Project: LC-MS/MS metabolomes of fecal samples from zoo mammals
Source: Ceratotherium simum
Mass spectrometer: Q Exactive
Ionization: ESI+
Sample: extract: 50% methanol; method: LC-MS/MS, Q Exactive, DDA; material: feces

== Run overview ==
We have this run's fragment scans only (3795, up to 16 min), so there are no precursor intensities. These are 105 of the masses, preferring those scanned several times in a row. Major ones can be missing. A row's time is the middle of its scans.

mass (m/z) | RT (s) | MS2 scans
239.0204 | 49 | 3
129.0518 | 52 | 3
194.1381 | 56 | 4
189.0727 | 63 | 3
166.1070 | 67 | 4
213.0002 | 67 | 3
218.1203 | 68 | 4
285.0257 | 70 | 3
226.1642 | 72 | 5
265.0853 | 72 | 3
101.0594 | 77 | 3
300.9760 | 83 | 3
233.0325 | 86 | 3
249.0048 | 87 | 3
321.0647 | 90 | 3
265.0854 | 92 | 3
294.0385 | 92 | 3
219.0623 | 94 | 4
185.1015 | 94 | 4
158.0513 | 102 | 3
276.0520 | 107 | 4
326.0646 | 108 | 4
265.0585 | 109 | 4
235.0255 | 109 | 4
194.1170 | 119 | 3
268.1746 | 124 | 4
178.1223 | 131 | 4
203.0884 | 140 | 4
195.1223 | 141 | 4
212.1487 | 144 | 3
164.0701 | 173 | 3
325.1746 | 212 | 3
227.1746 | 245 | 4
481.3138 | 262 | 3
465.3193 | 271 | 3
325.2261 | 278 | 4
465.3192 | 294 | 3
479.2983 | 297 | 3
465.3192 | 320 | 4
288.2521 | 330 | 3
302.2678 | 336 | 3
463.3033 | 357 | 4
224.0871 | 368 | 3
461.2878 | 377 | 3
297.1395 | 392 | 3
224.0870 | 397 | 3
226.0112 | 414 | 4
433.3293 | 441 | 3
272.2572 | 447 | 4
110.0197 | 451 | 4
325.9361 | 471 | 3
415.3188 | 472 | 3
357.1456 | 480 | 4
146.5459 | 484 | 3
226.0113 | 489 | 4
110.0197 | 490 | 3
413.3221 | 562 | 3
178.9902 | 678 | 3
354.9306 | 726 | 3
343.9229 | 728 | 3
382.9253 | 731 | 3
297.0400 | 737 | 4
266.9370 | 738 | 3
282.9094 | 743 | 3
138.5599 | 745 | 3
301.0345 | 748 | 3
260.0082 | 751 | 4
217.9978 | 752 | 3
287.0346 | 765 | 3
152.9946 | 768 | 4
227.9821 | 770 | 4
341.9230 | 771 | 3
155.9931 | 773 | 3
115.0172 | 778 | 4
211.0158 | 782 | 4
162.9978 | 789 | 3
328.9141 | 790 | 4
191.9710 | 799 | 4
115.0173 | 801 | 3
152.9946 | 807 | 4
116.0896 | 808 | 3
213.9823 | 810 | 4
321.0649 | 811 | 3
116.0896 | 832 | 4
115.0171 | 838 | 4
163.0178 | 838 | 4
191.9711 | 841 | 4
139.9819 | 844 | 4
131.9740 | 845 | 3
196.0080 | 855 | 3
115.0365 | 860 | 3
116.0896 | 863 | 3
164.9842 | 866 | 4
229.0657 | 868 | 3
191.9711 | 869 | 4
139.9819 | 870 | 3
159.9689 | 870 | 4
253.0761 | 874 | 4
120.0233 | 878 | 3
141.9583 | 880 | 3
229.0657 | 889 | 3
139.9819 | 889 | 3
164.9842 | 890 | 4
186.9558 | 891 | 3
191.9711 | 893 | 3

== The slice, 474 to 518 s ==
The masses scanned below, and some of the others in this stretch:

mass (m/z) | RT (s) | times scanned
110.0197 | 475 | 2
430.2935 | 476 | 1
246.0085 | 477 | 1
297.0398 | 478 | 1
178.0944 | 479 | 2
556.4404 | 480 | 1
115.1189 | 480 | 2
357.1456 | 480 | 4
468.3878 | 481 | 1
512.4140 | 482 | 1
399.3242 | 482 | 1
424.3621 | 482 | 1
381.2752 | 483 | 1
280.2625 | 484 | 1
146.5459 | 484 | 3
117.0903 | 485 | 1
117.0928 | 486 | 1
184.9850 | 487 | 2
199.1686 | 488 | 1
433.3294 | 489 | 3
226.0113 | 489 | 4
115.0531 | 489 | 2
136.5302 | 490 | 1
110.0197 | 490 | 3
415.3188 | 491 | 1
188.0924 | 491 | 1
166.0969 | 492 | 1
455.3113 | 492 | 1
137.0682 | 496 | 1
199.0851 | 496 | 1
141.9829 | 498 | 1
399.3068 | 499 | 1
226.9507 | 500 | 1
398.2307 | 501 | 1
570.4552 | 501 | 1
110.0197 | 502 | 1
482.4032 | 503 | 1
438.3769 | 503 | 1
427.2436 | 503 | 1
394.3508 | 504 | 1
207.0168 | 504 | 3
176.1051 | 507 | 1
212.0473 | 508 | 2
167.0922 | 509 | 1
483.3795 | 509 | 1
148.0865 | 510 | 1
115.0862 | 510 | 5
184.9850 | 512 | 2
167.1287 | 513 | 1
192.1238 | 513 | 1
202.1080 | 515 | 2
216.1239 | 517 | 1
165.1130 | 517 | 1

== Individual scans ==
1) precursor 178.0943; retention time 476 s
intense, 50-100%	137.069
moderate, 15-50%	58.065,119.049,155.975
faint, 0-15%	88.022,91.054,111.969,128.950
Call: Fragments with one fitting formula: 58.065 C3H8N+. Formula: undetermined. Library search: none.

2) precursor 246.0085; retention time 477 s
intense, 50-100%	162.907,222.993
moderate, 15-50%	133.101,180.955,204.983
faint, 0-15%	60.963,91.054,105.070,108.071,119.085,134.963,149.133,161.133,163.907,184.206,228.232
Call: Reads as inorganic or metal-containing ion.

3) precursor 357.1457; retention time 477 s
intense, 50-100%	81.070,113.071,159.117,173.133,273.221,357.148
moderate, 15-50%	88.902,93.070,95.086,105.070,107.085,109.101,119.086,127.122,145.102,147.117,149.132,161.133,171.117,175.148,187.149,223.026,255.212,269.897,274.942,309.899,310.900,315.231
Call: Fragments with one fitting formula: 173.133 C13H17+, 171.117 C13H15+, 161.133 C12H17+, 159.117 C12H15+, 149.132 C11H17+, 147.117 C11H15+, 119.086 C9H11+, 113.071 C5H9N2O+, 109.101 C8H13+, 107.085 C8H11+, 105.070 C8H9+, 95.086 C7H11+, 93.070 C7H9+, 81.070 C6H9+. Formula: undetermined. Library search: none.

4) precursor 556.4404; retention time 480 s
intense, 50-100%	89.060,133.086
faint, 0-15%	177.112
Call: Likely Octaethylene glycol monododecyl ether, CCCCCCCCCCCCOCCOCCOCCOCCOCCOCCOCCOCCO or a close isomer (C28H58O9, [M+NH4]+).
Peak assignments:
  89.060: C4H9O2+
  133.086: C6H13O3+
  177.112: C8H17O4+

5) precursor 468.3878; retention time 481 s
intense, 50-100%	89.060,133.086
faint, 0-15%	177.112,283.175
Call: Likely formula C24H50O7 ([M+NH4]+, ion C24H54NO7+).
Peak assignments:
  283.175: C12H27O7+
Ranked candidates for C24H50O7 [M+NH4]+:
  Hexaethylene glycol monododecyl ether, CCCCCCCCCCCCOCCOCCOCCOCCOCCOCCO 0.15
  CCCCCCCCCCC(C)OCCOCCOCCOCCOCCOCCO (in silico) 0.05
  CCCCCCCC(CCCC)OCCOCCOCCOCCOCCOCCO 0.04
  something else 0.76

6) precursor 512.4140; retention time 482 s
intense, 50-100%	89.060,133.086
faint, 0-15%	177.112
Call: [M+NH4]+ of C26H54O8; a weak lead is Dodecylheptaglycol, CCCCCCCCCCCCOCCOCCOCCOCCOCCOCCOCCO or something close to it. Class: Organooxygen compounds.
Peak assignments:
  89.060: C4H9O2+
  133.086: C6H13O3+
  177.112: C8H17O4+

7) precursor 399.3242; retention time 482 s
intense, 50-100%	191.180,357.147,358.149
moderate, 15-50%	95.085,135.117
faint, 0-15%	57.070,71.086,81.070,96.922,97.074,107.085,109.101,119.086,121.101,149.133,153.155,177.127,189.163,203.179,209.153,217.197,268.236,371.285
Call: Ion formula probably C27H43O2+. A better scan would help confirm this.
Peak assignments:
  57.070: C4H9+
  71.086: C5H11+
  81.070: C6H9+
  95.085: C7H11+
  107.085: C8H11+
  109.101: C8H13+
  119.086: C9H11+
  121.101: C9H13+
  135.117: C10H15+
  149.133: C11H17+
  177.127: C12H17O+
  189.163: C14H21+
  191.180: C14H23+
  203.179: C15H23+
  209.153: C13H21O2+

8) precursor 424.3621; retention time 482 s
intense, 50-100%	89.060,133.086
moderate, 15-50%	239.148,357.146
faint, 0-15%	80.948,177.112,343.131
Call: Likely Laureth-5, CCCCCCCCCCCCOCCOCCOCCOCCOCCO or a close isomer (C22H46O6, [M+NH4]+).
Peak assignments:
  239.148: C10H23O6+
Ranked candidates for C22H46O6 [M+NH4]+:
  Laureth-5, CCCCCCCCCCCCOCCOCCOCCOCCOCCO 0.48
  CCCCCCCCCCC(C)OCCOCCOCCOCCOCCO 0.17
  CCCCCCCCCC(CC)OCCOCCOCCOCCOCCO 0.09
  CCCCCCCC(CCCC)OCCOCCOCCOCCOCCO 0.04
  something else 0.22

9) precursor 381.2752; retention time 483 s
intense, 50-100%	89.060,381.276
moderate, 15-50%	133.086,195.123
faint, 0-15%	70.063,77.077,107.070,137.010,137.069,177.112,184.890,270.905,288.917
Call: Fragments with one fitting formula: 133.086 C6H13O3+, 107.070 C4H11O3+, 89.060 C4H9O2+. Often a marker: 133.086 (polyethylene glycol unit), 89.060 (polyethylene glycol unit); isomers are possible. Tentative formulas, best first: C19H42O5P+ 0.48. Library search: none.

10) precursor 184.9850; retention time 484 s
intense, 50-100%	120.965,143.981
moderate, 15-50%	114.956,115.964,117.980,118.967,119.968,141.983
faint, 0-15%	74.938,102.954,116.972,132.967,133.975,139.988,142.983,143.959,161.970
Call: Reads as inorganic or metal-containing ion.

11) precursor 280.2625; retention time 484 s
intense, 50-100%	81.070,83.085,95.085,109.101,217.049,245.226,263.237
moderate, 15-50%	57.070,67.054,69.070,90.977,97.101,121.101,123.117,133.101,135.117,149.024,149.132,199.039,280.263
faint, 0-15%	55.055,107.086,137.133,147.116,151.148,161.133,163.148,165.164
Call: Composition C18H34NO+; not identified further. A better scan would help confirm this.
Peak assignments:
  55.055: C4H7+
  57.070: C4H9+
  67.054: C5H7+
  69.070: C5H9+
  81.070: C6H9+
  83.085: C6H11+
  95.085: C7H11+
  97.101: C7H13+
  107.086: C8H11+
  109.101: C8H13+
  121.101: C9H13+
  123.117: C9H15+
  133.101: C10H13+
  135.117: C10H15+
  137.133: C10H17+
  147.116: C11H15+
  149.132: C11H17+
  151.148: C11H19+
  163.148: C12H19+
  165.164: C12H21+
  245.226: C18H29+
  263.237: C18H31O+
  280.263: C18H34NO+ precursor

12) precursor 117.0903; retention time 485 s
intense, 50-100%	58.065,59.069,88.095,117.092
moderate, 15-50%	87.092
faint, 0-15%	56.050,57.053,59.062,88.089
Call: Ion formula probably C6H13O2+. Possibly formed in the source.

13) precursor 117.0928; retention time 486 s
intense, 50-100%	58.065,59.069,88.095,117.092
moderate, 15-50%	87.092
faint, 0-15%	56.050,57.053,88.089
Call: Ion formula probably C5H11N2O+. The selected precursor is its M+2 isotope peak.

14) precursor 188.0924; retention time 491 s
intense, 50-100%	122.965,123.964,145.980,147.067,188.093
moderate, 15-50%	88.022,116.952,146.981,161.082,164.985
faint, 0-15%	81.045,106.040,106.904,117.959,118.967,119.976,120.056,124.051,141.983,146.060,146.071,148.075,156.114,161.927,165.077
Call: Composition C9H10N5+; not identified further. A better scan would help confirm this. Some main peaks are unassigned, so the spectrum may be mixed.

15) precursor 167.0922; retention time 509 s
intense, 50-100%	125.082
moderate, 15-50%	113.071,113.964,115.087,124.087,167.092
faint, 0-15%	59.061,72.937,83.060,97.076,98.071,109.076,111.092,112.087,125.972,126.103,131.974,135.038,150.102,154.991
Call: Likely formula C7H10N4O ([M+H]+, ion C7H11N4O+).
Peak assignments:
  59.061: C2H7N2+
  83.060: C4H7N2+
  97.076: C5H9N2+
  98.071: C4H8N3+
  109.076: C6H9N2+
  111.092: C6H11N2+
  112.087: C5H10N3+
  113.071: C5H9N2O+
  124.087: C6H10N3+
  125.082: C5H9N4+
  167.092: C7H11N4O+ precursor
Ranked candidates for C7H10N4O [M+H]+:
  CC(=O)Nc1nnc(C)c(C)n1 (in silico) 0.07
  CC(=O)Nc1nc(C)nc(C)n1 (in silico) 0.06
  something else 0.87

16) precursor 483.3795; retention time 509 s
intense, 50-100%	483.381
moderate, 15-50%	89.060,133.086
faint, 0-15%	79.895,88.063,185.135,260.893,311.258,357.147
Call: Ion formula probably C30H52NaO3+.
Peak assignments:
  311.258: C19H35O3+
  483.381: C30H52NaO3+ precursor

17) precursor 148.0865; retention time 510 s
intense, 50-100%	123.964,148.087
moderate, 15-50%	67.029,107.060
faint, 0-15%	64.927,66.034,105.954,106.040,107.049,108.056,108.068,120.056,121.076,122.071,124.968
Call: Ion formula probably C8H10N3+.

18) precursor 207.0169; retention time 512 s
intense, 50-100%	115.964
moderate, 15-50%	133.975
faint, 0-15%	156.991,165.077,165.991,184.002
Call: Reads as inorganic or metal-containing ion. A better scan would help confirm this.

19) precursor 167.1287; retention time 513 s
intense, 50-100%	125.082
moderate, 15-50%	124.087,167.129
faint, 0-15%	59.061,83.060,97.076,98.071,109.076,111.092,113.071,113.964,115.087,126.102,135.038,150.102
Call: Likely formula C8H14N4 ([M+H]+, ion C8H15N4+).
Peak assignments:
  59.061: C2H7N2+
  83.060: C4H7N2+
  97.076: C5H9N2+
  98.071: C4H8N3+
  109.076: C6H9N2+
  111.092: C6H11N2+
  124.087: C6H10N3+
  125.082: C5H9N4+
  126.102: C6H12N3+
  150.102: C8H12N3+
  167.129: C8H15N4+ precursor

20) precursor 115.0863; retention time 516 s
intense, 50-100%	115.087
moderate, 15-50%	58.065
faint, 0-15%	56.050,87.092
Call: Tentatively 1,3-Dimethyl-2-imidazolidinone, CN1CCN(C)C1=O (C5H10N2O, [M+H]+).
Peak assignments:
  56.050: C3H6N+
  58.065: C3H8N+
  87.092: C4H11N2+
  115.087: C5H11N2O+ precursor
Ranked candidates for C5H10N2O [M+H]+:
  1,3-Dimethyl-2-imidazolidinone, CN1CCN(C)C1=O 0.68
  1-methylpiperazin-2-one, CN1CCNCC1=O 0.07
  something else 0.25

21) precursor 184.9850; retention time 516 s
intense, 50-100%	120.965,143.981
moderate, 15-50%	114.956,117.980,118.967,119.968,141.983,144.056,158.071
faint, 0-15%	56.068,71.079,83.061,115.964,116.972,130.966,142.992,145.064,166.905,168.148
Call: Reads as inorganic or metal-containing ion.

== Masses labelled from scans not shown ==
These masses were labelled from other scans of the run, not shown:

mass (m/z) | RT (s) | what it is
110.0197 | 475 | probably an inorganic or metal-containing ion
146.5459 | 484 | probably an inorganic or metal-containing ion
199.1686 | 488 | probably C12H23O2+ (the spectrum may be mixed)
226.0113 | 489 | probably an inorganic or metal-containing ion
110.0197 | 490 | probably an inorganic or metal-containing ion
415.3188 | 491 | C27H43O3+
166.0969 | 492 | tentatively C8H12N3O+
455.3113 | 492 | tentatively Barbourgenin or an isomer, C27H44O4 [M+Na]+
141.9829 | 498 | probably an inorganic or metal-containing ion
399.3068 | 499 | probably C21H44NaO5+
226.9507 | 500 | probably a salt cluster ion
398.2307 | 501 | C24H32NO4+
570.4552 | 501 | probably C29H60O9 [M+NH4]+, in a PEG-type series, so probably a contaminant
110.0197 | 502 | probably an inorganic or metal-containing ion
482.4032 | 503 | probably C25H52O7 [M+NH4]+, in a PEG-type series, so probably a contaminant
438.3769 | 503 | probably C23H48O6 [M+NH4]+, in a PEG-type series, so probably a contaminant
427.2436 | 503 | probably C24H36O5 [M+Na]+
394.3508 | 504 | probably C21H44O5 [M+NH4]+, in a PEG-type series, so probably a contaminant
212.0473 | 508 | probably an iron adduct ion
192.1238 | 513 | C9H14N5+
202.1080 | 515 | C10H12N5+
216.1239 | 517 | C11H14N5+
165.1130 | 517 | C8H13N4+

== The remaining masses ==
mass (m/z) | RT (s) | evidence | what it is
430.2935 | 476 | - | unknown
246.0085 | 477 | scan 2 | probably an inorganic or metal-containing ion
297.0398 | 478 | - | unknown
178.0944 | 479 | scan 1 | unknown
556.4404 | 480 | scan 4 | likely Octaethylene glycol monododecyl ether or an isomer, C28H58O9 [M+NH4]+, usually a lab contaminant
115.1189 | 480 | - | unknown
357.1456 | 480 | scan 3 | unknown
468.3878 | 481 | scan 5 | probably C24H50O7 [M+NH4]+
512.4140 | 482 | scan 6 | tentatively Dodecylheptaglycol or an isomer, C26H54O8 [M+NH4]+, usually a lab contaminant
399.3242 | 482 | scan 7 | tentatively C27H43O2+
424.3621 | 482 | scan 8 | likely Laureth-5 or an isomer, C22H46O6 [M+NH4]+, usually a lab contaminant
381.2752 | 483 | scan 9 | unknown
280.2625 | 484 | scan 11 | probably C18H34NO+
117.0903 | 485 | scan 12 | tentatively C6H13O2+
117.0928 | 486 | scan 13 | perhaps an isotope peak of C5H11N2O+
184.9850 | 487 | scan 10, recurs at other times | probably an inorganic or metal-containing ion (perhaps background, or a peak's tail)
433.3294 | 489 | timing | probably [M+H]+ of the molecule that gives 455.3113 (tentatively Barbourgenin or an isomer)
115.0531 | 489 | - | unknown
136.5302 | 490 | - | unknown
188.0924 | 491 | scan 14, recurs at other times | probably C9H10N5+ (the spectrum may be mixed) (perhaps background, or a peak's tail)
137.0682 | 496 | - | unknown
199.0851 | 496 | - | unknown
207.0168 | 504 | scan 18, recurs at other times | probably an inorganic or metal-containing ion (perhaps background, or a peak's tail)
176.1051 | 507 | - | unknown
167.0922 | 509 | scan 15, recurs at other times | probably C7H10N4O [M+H]+ (perhaps background, or a peak's tail)
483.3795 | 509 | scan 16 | tentatively C30H52NaO3+
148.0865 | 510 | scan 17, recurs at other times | tentatively C8H10N3+ (perhaps background, or a peak's tail)
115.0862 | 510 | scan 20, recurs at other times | tentatively 1,3-Dimethyl-2-imidazolidinone, C5H10N2O [M+H]+ (perhaps background, or a peak's tail)
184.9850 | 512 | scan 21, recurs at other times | probably an inorganic or metal-containing ion (perhaps background, or a peak's tail)
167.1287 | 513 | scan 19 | probably C8H14N4 [M+H]+

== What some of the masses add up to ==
- At 492 s, 2 masses probably come from one molecule, tentatively Barbourgenin or an isomer (C27H44O4): 455.3113 [M+Na]+ and 433.3294 [M+H]+.